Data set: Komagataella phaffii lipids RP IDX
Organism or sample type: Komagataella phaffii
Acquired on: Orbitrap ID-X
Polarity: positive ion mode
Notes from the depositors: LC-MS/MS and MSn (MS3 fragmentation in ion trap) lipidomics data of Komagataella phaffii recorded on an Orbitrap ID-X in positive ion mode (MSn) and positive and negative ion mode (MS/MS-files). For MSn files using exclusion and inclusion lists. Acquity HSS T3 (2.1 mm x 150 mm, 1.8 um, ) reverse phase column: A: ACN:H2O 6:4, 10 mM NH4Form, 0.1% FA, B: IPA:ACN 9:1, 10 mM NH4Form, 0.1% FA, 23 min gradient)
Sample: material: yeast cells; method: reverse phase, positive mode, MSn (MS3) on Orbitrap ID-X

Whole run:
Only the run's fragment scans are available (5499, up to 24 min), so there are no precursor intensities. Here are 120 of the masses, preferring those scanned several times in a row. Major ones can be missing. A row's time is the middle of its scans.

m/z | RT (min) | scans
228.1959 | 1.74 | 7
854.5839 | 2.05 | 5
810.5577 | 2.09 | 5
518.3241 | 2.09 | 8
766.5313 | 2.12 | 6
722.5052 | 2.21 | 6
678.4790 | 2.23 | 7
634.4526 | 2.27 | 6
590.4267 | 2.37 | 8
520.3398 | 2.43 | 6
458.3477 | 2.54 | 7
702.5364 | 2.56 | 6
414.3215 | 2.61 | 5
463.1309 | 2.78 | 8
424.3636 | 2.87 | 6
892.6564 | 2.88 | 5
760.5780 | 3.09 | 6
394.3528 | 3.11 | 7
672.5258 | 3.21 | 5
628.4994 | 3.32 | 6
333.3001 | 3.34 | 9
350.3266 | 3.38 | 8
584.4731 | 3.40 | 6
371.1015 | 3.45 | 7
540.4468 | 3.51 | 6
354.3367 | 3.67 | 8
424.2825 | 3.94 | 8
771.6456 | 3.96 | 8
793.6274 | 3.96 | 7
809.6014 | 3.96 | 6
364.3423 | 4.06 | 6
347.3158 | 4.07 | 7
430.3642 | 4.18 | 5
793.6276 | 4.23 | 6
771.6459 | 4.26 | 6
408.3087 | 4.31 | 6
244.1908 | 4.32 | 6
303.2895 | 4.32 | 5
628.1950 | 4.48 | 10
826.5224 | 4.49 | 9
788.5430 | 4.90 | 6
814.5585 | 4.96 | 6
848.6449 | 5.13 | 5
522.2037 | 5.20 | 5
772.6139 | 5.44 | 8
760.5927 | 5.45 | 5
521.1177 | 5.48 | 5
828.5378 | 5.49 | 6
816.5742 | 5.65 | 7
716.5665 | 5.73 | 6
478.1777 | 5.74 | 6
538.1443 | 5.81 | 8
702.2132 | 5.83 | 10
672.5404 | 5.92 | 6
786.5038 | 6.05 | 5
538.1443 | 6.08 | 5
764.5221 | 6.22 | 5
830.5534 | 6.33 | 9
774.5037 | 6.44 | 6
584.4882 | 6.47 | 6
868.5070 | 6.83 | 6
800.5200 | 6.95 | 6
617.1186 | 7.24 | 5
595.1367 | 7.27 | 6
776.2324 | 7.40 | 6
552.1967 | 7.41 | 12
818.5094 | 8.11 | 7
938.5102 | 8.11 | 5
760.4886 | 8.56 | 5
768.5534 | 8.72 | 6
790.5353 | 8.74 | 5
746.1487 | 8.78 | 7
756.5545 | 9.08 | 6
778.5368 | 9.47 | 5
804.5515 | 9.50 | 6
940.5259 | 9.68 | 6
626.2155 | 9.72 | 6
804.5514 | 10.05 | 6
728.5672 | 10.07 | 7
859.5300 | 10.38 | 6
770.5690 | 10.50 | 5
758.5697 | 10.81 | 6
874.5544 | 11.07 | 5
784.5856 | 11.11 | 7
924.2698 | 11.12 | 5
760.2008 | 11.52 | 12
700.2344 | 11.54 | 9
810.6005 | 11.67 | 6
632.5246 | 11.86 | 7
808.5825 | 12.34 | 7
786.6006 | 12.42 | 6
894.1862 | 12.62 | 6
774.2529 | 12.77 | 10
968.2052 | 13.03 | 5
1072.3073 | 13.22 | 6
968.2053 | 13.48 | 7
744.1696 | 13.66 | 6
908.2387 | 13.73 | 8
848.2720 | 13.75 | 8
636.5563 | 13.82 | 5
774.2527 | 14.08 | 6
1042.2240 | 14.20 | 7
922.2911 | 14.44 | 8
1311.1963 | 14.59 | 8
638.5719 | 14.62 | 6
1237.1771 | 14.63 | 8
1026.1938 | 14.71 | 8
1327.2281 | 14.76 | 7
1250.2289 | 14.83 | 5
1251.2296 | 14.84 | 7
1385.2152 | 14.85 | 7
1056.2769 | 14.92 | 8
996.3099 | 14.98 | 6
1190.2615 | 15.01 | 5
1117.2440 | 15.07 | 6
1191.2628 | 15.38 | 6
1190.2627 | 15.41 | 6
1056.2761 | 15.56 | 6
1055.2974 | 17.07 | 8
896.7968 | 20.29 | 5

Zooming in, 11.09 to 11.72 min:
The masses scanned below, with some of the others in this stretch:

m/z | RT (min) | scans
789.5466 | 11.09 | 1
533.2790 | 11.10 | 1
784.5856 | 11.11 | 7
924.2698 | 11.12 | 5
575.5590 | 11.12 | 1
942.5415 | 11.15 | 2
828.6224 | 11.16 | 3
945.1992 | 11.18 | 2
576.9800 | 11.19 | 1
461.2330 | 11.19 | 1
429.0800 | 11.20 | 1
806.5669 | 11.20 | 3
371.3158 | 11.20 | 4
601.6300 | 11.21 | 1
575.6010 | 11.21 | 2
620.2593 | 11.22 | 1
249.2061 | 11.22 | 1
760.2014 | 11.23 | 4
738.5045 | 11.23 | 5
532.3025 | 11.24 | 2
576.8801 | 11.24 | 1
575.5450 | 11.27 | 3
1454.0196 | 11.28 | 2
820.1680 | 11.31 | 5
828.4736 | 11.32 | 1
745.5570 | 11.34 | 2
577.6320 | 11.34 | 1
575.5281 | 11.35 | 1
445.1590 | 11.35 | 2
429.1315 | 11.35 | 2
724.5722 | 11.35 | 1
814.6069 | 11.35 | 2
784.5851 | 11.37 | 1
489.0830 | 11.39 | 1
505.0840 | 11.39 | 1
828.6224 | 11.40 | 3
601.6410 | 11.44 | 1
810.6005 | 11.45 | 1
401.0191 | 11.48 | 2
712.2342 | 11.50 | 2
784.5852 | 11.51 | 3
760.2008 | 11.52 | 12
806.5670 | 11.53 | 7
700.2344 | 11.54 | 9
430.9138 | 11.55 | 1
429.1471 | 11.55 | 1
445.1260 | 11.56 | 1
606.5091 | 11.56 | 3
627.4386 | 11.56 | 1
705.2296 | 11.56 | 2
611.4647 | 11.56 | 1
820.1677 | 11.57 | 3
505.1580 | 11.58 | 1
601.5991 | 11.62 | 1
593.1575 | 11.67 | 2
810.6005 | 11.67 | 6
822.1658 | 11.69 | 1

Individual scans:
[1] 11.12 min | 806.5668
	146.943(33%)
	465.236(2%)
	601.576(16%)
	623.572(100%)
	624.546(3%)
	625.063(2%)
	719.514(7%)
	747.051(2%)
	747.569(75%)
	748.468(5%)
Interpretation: Ion formula probably C44H82NNaO8P+. Estimated probability 0.73. Likely class: Glycerophospholipids. This scan alone may not settle the call.
Peak assignments:
  623.572 = C41H76NaO2+ (loss of C3H6NO6P)
  601.576 = C37H77O5+

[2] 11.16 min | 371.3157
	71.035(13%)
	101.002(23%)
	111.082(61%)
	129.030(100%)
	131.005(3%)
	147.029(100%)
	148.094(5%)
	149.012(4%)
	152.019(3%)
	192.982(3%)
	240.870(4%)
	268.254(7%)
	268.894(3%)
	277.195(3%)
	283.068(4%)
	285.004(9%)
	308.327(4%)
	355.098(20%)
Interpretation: Composition C22H43O4+; not identified further. This scan alone may not settle the call. Some main peaks are unassigned, so the spectrum may be mixed.

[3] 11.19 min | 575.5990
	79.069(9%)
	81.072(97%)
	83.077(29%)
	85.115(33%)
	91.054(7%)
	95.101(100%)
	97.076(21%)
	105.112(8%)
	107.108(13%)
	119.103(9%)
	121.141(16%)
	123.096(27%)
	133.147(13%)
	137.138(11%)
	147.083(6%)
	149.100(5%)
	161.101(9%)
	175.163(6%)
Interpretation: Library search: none. No confident formula. Low-mass fragments fit 97.076 C5H9N2+, 91.054 C7H7+.

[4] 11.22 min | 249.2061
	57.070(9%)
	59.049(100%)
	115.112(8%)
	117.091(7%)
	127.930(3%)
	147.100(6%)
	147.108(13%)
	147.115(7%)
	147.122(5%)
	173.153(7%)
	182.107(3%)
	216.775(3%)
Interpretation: Ion C13H29O4+, likely [M+H]+ of C13H28O4; structure open. Estimated probability 0.97. Likely class: Organooxygen compounds.
Peak assignments:
  173.153 = C10H21O2+ (loss of C3H8O2)
  117.091 = C6H13O2+ (loss of C7H16O2)
  115.112 = C7H15O+ (loss of C6H14O3)
  59.049 = C3H7O+ (loss of C10H22O3)
  57.070 = C4H9+ (loss of C9H20O4)
Possible structures for C13H28O4 [M+H]+ (probability):
  Tri(propylene glycol) butyl ether, CCCCOCC(C)OCC(C)OCC(C)O (11%)
  2-[2-(2-butoxypropoxy)propoxy]propan-1-ol, CCCCOC(C)COC(C)COC(C)CO (4%)
  3-[3-(3-butoxypropoxy)propoxy]propan-1-ol, CCCCOCCCOCCCOCCCO (3%)
  not listed (82%)

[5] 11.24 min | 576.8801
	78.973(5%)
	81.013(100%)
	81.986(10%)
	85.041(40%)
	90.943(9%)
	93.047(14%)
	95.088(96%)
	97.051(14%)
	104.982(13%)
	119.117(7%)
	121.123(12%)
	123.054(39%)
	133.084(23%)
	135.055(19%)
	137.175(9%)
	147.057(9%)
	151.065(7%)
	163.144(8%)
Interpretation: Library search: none. No confident formula. Low-mass fragments fit 163.144 C7H19N2O2+, 97.051 C3H5N4+.

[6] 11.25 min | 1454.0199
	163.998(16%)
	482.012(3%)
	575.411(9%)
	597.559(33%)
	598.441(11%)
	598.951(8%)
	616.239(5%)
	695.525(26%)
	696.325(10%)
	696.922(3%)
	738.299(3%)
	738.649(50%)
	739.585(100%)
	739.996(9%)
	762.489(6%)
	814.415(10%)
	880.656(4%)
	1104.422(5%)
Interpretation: Ion formula probably C78H148N2NaO16P2+. This ion alone may not settle the call. Some main peaks are unassigned, so the spectrum may be mixed.

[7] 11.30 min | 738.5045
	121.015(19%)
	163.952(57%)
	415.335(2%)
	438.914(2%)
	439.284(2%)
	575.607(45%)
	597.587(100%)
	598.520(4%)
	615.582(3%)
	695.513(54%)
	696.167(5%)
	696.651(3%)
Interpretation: Composition C39H74NNaO8P+; not identified further. This scan alone may not settle the call.

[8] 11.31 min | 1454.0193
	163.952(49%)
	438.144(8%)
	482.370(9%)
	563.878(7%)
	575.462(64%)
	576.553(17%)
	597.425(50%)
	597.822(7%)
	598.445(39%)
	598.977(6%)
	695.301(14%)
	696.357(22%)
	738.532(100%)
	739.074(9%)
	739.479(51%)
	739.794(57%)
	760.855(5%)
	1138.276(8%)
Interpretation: Ion formula probably C78H148N2NaO16P2+. This ion alone may not settle the call. Some main peaks are unassigned, so the spectrum may be mixed.

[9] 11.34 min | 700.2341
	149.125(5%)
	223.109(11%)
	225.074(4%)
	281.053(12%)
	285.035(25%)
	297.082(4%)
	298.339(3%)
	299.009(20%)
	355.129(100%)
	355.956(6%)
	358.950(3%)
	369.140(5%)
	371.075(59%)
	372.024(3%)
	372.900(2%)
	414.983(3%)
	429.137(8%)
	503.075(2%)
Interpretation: Reads as siloxane background ion. This scan alone may not settle the call. Estimated probability 0.93.

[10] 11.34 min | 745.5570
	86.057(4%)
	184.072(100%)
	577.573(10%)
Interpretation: Tentatively CCCCCCC=CCCCCCCCC(=O)OCC(COP(=O)(O)OCCN(C)C)OC(=O)CCCCCCCCC=CCCCCCCC or a related isomer (C41H78NO8P, [M+H]+). Estimated probability 0.52. Likely class: Glycerophospholipids. The selected precursor is its M+1 isotope peak.

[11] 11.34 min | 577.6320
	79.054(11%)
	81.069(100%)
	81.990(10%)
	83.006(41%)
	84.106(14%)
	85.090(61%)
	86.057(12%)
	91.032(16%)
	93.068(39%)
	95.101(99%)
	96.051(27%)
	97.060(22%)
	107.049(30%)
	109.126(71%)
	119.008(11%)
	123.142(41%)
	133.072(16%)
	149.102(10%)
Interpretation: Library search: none. No confident formula. Low-mass fragments fit 107.049 C7H7O+, 79.054 C6H7+.

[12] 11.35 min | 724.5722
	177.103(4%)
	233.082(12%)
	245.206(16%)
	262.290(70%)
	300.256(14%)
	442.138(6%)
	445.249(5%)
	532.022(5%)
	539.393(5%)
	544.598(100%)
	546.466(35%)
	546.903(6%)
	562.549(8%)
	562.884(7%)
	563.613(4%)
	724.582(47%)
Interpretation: Ion formula probably C42H78NO8+. This ion alone may not settle the call.

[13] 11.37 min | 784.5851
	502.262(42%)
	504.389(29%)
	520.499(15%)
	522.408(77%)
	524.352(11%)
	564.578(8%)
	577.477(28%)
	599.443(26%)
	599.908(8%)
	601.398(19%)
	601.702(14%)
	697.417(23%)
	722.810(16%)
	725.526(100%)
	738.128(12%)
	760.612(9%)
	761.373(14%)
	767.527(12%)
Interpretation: Ion formula probably C44H83NO8P+. Some main peaks are unassigned, so the spectrum may be mixed.

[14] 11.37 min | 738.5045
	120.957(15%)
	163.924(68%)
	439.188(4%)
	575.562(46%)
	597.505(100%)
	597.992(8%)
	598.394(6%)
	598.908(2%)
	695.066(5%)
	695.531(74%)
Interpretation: Composition C39H74NNaO8P+; not identified further. This scan alone may not settle the call.

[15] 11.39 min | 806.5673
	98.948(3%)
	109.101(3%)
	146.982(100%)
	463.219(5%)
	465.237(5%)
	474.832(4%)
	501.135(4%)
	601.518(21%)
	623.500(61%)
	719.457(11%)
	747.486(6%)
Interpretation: Ion formula probably C44H82NNaO8P+. Estimated probability 0.71. Likely class: Glycerophospholipids. This scan alone may not settle the call.
Peak assignments:
  601.518 = C39H69O4+
  465.237 = C23H39NaO6P+
  146.982 = C2H5NaO4P+

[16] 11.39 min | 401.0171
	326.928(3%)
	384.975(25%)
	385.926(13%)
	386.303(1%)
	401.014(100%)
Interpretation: Reads as inorganic or metal-containing ion. Estimated probability 0.65.

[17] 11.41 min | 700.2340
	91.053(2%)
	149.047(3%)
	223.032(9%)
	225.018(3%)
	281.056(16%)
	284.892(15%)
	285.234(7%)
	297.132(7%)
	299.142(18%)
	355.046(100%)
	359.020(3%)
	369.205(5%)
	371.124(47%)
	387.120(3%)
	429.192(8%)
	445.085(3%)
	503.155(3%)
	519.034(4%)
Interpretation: Reads as siloxane background ion. This scan alone may not settle the call. Estimated probability 0.93.

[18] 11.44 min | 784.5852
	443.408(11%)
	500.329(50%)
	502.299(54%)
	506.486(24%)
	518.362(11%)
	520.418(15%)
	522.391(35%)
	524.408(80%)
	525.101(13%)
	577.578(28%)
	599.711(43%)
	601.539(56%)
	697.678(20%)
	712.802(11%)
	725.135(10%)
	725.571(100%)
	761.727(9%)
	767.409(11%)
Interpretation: Tentatively the lipid PC 36:3 (C44H82NO8P, [M+H]+).

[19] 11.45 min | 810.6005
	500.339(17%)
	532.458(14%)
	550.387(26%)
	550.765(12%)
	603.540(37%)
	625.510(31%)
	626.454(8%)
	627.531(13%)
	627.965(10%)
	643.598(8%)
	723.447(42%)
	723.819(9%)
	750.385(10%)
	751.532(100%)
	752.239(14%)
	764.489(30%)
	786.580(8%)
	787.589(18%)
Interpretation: Ion formula probably C46H85NO8P+.

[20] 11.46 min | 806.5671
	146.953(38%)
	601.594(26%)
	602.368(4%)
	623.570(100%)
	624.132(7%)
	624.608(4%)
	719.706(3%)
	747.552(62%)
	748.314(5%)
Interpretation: Comes out with scan 18, and together they fit one molecule, C44H82NO8P, as [M+H]+ there and [M+Na]+ here. Without that clue: Ion formula probably C46H81NO8P+. This scan alone may not settle the call.

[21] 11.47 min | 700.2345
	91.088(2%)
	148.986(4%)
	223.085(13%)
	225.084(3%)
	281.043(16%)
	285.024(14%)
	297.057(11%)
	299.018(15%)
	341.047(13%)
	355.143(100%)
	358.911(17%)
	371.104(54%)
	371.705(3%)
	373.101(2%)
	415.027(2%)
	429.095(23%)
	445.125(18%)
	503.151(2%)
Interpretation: Reads as siloxane background ion. This scan alone may not settle the call. Estimated probability 0.93.

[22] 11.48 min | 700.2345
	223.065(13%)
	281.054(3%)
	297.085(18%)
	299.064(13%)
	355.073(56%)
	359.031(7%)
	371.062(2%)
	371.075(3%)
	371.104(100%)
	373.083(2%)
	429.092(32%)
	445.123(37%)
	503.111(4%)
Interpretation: Reads as siloxane background ion. Estimated probability 0.95.

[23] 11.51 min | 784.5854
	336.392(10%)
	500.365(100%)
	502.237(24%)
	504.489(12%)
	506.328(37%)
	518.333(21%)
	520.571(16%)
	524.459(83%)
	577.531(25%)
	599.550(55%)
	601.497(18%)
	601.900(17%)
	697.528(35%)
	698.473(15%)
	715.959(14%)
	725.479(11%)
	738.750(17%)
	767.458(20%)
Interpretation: Ion formula probably C44H83NO8P+.

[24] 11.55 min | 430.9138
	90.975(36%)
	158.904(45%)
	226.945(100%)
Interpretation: Reads as salt cluster ion. Estimated probability 0.65.

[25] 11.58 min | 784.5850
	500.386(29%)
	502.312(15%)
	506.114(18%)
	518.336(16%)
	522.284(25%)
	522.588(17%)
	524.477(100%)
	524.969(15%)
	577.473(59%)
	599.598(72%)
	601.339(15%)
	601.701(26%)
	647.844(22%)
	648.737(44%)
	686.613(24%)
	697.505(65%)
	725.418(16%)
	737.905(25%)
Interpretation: Ion formula probably C44H83NO8P+.

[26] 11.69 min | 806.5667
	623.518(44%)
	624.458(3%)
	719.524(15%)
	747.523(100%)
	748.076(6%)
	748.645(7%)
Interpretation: This mass peaks at the same time as that of scan 18, and the two masses fit one molecule, C44H82NO8P, as [M+H]+ there and [M+Na]+ here. Without that clue: Ion formula probably C46H81NO8P+. This scan alone may not settle the call.

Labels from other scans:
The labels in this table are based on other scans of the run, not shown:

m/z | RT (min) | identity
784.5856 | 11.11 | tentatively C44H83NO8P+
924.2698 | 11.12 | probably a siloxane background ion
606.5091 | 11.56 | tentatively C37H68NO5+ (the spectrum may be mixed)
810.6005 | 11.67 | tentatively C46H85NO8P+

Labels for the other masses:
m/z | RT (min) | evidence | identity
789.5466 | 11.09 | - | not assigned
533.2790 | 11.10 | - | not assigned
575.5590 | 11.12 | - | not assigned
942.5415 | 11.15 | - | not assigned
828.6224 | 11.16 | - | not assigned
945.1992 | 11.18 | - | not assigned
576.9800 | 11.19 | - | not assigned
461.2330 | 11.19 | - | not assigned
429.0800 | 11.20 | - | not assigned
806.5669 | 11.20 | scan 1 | tentatively C44H82NNaO8P+
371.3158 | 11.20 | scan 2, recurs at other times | probably C22H43O4+ (the spectrum may be mixed) (perhaps background, or a peak's tail)
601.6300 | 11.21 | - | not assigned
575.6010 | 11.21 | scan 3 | not assigned
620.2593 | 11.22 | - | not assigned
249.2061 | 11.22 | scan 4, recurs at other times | probably C13H28O4 [M+H]+ (perhaps background, or a peak's tail)
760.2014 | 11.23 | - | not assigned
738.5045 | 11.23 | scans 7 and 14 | probably C39H74NNaO8P+
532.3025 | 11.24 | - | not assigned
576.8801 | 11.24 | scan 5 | not assigned
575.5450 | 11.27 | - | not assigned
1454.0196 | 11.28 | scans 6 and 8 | tentatively C78H148N2NaO16P2+ (the spectrum may be mixed)
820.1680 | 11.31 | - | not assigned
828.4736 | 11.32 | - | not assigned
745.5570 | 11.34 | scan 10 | perhaps an isotope peak of C41H79NO8P+
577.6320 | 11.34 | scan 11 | not assigned
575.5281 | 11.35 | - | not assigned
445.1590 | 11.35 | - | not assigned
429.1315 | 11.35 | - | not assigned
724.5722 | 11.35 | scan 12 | tentatively C42H78NO8+
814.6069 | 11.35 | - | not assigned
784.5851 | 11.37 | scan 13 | tentatively C44H83NO8P+ (the spectrum may be mixed)
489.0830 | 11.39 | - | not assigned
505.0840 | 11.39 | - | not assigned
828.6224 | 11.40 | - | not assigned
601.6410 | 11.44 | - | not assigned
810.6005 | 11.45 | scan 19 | tentatively C46H85NO8P+
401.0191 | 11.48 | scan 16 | probably an inorganic or metal-containing ion
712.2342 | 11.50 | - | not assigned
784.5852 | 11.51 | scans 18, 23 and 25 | tentatively PC 36:3, C44H82NO8P [M+H]+
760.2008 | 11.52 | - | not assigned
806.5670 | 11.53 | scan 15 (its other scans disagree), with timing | probably [M+Na]+ of the molecule that gives 784.5852 (tentatively PC 36:3)
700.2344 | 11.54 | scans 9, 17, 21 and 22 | probably a siloxane background ion
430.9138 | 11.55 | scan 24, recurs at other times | probably a salt cluster ion (perhaps background, or a peak's tail)
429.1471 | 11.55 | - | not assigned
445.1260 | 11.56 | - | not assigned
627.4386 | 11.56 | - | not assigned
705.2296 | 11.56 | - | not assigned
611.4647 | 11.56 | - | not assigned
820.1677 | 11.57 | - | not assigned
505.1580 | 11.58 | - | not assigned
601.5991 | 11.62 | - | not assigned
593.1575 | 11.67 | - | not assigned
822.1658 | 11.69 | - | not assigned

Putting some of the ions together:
- At 11.51 min, 2 masses probably come from one molecule, tentatively PC 36:3 (C44H82NO8P): 784.5852 [M+H]+ and 806.5670 [M+Na]+.